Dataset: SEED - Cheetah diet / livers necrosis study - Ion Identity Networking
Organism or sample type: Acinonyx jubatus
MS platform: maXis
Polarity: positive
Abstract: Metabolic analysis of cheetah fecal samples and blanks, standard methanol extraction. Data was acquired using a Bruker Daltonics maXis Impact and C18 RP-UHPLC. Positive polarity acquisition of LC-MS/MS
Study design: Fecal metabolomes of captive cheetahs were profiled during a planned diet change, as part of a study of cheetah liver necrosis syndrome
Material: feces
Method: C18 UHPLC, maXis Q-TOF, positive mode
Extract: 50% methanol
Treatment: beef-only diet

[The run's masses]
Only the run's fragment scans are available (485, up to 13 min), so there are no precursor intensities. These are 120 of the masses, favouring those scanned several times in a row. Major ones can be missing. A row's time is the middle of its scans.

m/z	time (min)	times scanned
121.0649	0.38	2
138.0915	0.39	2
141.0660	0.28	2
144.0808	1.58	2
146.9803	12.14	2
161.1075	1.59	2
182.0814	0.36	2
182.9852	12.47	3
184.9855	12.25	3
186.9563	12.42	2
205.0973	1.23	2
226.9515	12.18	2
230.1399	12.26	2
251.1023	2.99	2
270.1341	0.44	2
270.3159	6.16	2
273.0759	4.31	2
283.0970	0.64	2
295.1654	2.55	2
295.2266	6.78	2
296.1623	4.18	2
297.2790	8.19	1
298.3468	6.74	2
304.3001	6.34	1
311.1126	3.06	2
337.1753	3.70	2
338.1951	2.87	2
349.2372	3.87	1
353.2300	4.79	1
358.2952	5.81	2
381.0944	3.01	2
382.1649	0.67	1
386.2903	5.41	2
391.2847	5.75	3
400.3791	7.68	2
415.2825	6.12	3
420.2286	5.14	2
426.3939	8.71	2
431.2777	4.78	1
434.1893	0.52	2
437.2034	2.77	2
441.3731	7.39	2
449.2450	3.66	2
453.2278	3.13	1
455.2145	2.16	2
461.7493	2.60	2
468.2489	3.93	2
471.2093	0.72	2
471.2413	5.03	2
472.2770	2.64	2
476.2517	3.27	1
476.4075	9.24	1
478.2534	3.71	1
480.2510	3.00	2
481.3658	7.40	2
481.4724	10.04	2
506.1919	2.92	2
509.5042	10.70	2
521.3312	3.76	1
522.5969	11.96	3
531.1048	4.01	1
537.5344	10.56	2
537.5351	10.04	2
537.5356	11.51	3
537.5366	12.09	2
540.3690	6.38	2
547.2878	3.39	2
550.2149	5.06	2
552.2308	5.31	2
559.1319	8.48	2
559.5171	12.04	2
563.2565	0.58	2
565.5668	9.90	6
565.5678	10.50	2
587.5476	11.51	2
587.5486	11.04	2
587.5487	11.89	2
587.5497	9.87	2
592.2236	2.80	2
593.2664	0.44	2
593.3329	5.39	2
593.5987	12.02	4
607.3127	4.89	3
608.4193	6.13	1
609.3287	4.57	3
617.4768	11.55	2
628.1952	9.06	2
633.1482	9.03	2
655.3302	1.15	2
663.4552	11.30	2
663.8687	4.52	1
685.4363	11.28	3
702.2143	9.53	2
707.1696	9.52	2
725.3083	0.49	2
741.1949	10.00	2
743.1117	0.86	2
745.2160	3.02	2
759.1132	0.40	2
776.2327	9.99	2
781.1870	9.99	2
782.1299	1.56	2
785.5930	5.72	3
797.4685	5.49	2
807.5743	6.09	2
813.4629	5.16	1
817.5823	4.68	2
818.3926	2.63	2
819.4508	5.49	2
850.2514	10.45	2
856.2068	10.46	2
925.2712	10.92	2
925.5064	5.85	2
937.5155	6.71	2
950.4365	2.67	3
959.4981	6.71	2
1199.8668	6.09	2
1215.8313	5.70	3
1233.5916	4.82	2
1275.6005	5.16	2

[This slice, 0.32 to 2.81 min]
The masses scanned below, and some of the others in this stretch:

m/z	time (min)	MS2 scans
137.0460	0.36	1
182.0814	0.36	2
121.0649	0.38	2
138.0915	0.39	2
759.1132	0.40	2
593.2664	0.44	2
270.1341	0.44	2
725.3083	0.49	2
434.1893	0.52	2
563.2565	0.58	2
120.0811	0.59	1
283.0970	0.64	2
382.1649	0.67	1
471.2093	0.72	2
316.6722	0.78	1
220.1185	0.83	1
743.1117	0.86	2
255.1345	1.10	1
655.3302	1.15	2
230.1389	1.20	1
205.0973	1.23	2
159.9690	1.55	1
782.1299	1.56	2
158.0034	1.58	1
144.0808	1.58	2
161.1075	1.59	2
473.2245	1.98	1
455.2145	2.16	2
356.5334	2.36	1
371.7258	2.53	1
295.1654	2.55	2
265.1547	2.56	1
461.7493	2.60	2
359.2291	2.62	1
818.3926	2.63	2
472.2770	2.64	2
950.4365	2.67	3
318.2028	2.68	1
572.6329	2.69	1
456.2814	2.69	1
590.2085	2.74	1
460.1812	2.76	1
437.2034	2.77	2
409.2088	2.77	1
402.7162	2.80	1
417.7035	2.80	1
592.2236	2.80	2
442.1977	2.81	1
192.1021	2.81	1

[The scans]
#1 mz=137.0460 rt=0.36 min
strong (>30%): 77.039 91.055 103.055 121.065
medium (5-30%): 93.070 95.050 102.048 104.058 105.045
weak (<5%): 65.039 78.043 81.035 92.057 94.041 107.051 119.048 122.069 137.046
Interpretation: Ion formula C5H5N4O+; adduct and structure open. Some main peaks are unassigned, so the spectrum may be mixed.

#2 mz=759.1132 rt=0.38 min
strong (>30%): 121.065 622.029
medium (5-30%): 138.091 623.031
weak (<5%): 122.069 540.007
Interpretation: Low-mass fragments fit 138.091 C8H12NO+, 121.065 C8H9O+.

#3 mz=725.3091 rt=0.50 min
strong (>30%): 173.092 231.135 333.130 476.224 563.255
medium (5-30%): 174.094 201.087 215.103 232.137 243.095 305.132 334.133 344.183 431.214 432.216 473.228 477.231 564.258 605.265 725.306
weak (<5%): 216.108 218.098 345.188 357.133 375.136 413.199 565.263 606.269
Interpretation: Best ion formula, uncertain: C29H49N4O17+.

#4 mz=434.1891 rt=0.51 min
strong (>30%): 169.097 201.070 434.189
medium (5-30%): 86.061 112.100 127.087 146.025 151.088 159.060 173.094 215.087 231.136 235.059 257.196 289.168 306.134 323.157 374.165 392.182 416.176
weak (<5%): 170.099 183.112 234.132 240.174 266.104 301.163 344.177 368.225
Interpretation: Likely formula C17H31N5O4S2 ([M+H]+, ion C17H32N5O4S2+). A better scan would help confirm this.

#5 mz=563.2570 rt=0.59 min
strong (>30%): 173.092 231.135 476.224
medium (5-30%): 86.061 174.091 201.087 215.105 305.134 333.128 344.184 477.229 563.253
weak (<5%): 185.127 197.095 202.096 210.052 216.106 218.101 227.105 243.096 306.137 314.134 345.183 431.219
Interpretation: Best ion formula, uncertain: C23H39N4O12+. Likely class: Carboxylic acids and derivatives.

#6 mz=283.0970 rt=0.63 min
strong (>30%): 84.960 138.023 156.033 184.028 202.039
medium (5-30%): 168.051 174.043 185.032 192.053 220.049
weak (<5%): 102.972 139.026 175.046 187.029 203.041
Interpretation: Reads as calcium adduct ion (CaC11H19N2O4+).

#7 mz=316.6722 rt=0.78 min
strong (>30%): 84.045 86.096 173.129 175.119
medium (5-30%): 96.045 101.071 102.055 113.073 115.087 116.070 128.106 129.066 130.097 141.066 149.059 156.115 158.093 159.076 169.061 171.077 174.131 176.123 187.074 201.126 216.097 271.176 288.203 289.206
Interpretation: Low-mass fragments fit 102.055 C4H8NO2+, 101.071 C4H9N2O+, 96.045 C5H6NO+, 86.096 C5H12N+, 84.045 C4H6NO+. Possible markers: 86.096 (leucine or isoleucine immonium), 84.045 (glutamate or glutamine fragment).

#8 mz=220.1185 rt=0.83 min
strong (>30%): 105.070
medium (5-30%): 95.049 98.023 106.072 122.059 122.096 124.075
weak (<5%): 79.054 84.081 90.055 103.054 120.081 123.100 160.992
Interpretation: [M+H]+ of C9H17NO5, probably pantothenic acid, CC(C)(CO)C(O)C(=O)NCCC(=O)O. Likely class: Organooxygen compounds.
Possible structures for C9H17NO5 [M+H]+ (probability): pantothenic acid, CC(C)(CO)C(O)C(=O)NCCC(=O)O 0.78 | other 0.22

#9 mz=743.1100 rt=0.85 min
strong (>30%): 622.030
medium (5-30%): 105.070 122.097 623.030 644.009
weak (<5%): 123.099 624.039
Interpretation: Low-mass fragments fit 122.097 C8H12N+, 105.070 C8H9+.

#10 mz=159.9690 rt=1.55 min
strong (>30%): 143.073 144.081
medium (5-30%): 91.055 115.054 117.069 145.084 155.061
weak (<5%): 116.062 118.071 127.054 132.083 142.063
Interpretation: No confident match or formula.

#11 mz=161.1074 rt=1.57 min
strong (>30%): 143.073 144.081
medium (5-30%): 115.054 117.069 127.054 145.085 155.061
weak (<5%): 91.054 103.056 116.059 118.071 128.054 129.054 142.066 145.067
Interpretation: [M+H]+ of C10H12N2, probably Tryptamine, NCCc1c[nH]c2ccccc12. Likely class: Indoles and derivatives.
Possible structures for C10H12N2 [M+H]+ (probability): Tryptamine, NCCc1c[nH]c2ccccc12 0.83 | other 0.17

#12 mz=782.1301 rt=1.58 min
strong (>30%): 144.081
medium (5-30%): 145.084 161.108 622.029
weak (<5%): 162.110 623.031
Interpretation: Low-mass fragments fit 161.108 C10H13N2+, 144.081 C10H10N+.

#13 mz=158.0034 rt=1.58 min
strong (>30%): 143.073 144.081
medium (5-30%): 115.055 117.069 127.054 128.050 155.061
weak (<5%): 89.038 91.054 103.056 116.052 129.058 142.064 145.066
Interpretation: No annotation.

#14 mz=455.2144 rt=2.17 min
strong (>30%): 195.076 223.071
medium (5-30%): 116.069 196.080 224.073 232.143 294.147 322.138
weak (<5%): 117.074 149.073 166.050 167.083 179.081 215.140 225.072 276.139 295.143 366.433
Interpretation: Best ion formula, uncertain: C20H31N4O8+. The call may need more than this one scan.

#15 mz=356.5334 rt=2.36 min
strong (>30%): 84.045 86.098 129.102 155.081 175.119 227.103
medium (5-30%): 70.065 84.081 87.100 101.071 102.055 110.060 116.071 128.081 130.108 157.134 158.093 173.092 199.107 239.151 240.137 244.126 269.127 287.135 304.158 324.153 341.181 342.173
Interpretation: Low-mass fragments fit 155.081 C7H11N2O2+, 129.102 C6H13N2O+, 102.055 C4H8NO2+, 84.081 C5H10N+, 84.045 C4H6NO+. Possible markers: 84.081 (lysine or pipecolate immonium), 84.045 (glutamate or glutamine fragment).

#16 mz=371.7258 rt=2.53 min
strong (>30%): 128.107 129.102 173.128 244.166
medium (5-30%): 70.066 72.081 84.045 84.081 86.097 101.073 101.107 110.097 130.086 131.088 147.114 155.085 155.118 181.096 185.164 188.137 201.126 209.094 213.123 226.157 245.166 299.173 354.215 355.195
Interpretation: Low-mass fragments fit 130.086 C6H12NO2+, 128.107 C7H14NO+, 110.097 C7H12N+, 84.081 C5H10N+, 70.066 C4H8N+. Possible markers: 84.081 (lysine or pipecolate immonium), 70.066 (proline immonium).

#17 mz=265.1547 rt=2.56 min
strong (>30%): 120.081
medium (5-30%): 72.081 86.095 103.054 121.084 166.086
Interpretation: Assigned ions: 166.086 C9H12NO2+, 120.081 C8H10N+, 103.054 C8H7+, 72.081 C4H10N+. Likely formula C14H20N2O3 ([M+H]+, ion C14H21N2O3+). Likely class: Carboxylic acids and derivatives.
Possible structures for C14H20N2O3 [M+H]+ (probability): Valylphenylalanine, CC(C)C(N)C(=O)NC(Cc1ccccc1)C(=O)O 0.10 | other 0.90

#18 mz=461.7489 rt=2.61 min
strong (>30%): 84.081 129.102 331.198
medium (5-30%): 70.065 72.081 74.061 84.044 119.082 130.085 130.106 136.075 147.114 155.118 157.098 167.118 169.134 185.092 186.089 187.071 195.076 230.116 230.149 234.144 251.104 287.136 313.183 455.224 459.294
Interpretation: Low-mass fragments fit 167.118 C9H15N2O+, 157.098 C7H13N2O2+, 119.082 C4H11N2O2+, 84.081 C5H10N+, 72.081 C4H10N+. Possible markers: 84.081 (lysine or pipecolate immonium).

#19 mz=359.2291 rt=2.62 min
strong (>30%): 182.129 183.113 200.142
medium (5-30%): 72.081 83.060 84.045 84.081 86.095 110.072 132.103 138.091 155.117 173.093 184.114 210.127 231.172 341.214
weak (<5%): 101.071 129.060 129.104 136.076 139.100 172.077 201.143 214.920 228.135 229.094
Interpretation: Fragment formulas: 183.113 C9H15N2O2+, 182.129 C9H16N3O+, 138.091 C8H12NO+, 84.081 C5H10N+, 84.045 C4H6NO+, 83.060 C4H7N2+. [M+H]+ of C16H30N4O5; a weak lead is Gln-Val-Leu, CC(C)CC(NC(=O)C(NC(=O)C(N)CCC(N)=O)C(C)C)C(=O)O or something close to it. Likely class: Carboxylic acids and derivatives.
Possible structures for C16H30N4O5 [M+H]+ (probability): Gln-Val-Leu, CC(C)CC(NC(=O)C(NC(=O)C(N)CCC(N)=O)C(C)C)C(=O)O 0.37 | Gln-Val-Ile, CCC(C)C(NC(=O)C(NC(=O)C(N)CCC(N)=O)C(C)C)C(=O)O 0.11 | other 0.52

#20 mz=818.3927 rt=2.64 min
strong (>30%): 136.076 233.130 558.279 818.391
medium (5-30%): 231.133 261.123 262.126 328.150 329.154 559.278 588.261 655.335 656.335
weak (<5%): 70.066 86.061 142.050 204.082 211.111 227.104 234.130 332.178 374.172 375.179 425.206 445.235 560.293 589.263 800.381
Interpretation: Best ion formula, uncertain: C38H56N7O13+.

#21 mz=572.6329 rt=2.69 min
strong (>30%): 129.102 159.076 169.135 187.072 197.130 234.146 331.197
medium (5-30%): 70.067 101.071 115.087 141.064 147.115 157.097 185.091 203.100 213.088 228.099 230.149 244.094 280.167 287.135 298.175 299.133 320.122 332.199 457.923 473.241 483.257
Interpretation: Low-mass fragments fit 159.076 C6H11N2O3+, 157.097 C7H13N2O2+, 129.102 C6H13N2O+, 115.087 C5H11N2O+, 101.071 C4H9N2O+.

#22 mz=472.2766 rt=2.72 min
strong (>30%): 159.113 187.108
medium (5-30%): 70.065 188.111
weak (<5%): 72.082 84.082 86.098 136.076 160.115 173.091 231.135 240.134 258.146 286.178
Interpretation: Best ion formula, uncertain: C21H38N5O7+.

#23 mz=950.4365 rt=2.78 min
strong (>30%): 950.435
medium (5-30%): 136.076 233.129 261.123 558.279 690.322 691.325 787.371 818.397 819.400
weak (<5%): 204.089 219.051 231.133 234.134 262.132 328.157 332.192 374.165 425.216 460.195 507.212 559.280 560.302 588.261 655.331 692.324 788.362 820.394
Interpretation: Losses from the precursor: C5H8O4 to 818.397. Low-mass fragments fit 136.076 C8H10NO+. Possible markers: 136.076 (tyrosine immonium).

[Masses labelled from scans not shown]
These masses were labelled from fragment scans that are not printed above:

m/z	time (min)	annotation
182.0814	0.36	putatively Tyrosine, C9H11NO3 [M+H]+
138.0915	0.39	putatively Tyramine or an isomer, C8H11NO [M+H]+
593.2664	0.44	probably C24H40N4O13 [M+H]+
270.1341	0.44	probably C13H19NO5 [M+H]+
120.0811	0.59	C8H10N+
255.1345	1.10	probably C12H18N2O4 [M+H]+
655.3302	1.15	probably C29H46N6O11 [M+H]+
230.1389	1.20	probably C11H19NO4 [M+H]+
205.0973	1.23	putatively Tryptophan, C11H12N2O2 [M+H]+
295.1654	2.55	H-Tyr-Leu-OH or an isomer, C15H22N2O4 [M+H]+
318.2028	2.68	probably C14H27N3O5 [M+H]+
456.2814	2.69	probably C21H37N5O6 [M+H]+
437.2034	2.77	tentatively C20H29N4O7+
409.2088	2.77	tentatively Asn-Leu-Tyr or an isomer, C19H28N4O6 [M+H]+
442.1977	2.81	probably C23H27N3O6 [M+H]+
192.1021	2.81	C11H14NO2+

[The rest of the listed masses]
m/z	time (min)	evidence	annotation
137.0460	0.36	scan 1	probably C5H5N4O+ (the spectrum may be mixed)
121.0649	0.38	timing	probably [M+H-NH3]+ of the molecule that gives 138.0915 (putatively Tyramine or an isomer)
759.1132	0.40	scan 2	unlabelled
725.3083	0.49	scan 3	tentatively C29H49N4O17+
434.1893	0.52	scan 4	probably C17H31N5O4S2 [M+H]+
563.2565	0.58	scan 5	tentatively C23H39N4O12+
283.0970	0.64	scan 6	probably a calcium adduct ion
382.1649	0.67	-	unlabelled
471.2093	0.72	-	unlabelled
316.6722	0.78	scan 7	unlabelled
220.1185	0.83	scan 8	likely pantothenic acid, C9H17NO5 [M+H]+
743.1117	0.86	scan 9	unlabelled
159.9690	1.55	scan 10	unlabelled
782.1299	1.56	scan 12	unlabelled
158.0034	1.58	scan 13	unlabelled
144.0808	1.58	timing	probably [M+H-NH3]+ of the molecule that gives 161.1075 (likely Tryptamine)
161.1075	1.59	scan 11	likely Tryptamine, C10H12N2 [M+H]+
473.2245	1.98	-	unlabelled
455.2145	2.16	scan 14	tentatively C20H31N4O8+
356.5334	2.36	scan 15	unlabelled
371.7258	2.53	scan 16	unlabelled
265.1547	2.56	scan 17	probably C14H20N2O3 [M+H]+
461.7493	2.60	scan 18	unlabelled
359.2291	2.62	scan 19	tentatively Gln-Val-Leu or an isomer, C16H30N4O5 [M+H]+
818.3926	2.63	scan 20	tentatively C38H56N7O13+
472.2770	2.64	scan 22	tentatively C21H38N5O7+
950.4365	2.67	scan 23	unlabelled
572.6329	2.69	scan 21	unlabelled
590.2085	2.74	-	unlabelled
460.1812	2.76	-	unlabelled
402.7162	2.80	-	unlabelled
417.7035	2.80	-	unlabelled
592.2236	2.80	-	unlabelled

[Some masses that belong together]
- At 0.39 min, 2 masses probably come from one molecule, putatively Tyramine or an isomer (C8H11NO): 138.0915 [M+H]+ and 121.0649 [M+H-NH3]+.
- At 1.59 min, 2 masses probably come from one molecule, likely Tryptamine (C10H12N2): 161.1075 [M+H]+ and 144.0808 [M+H-NH3]+.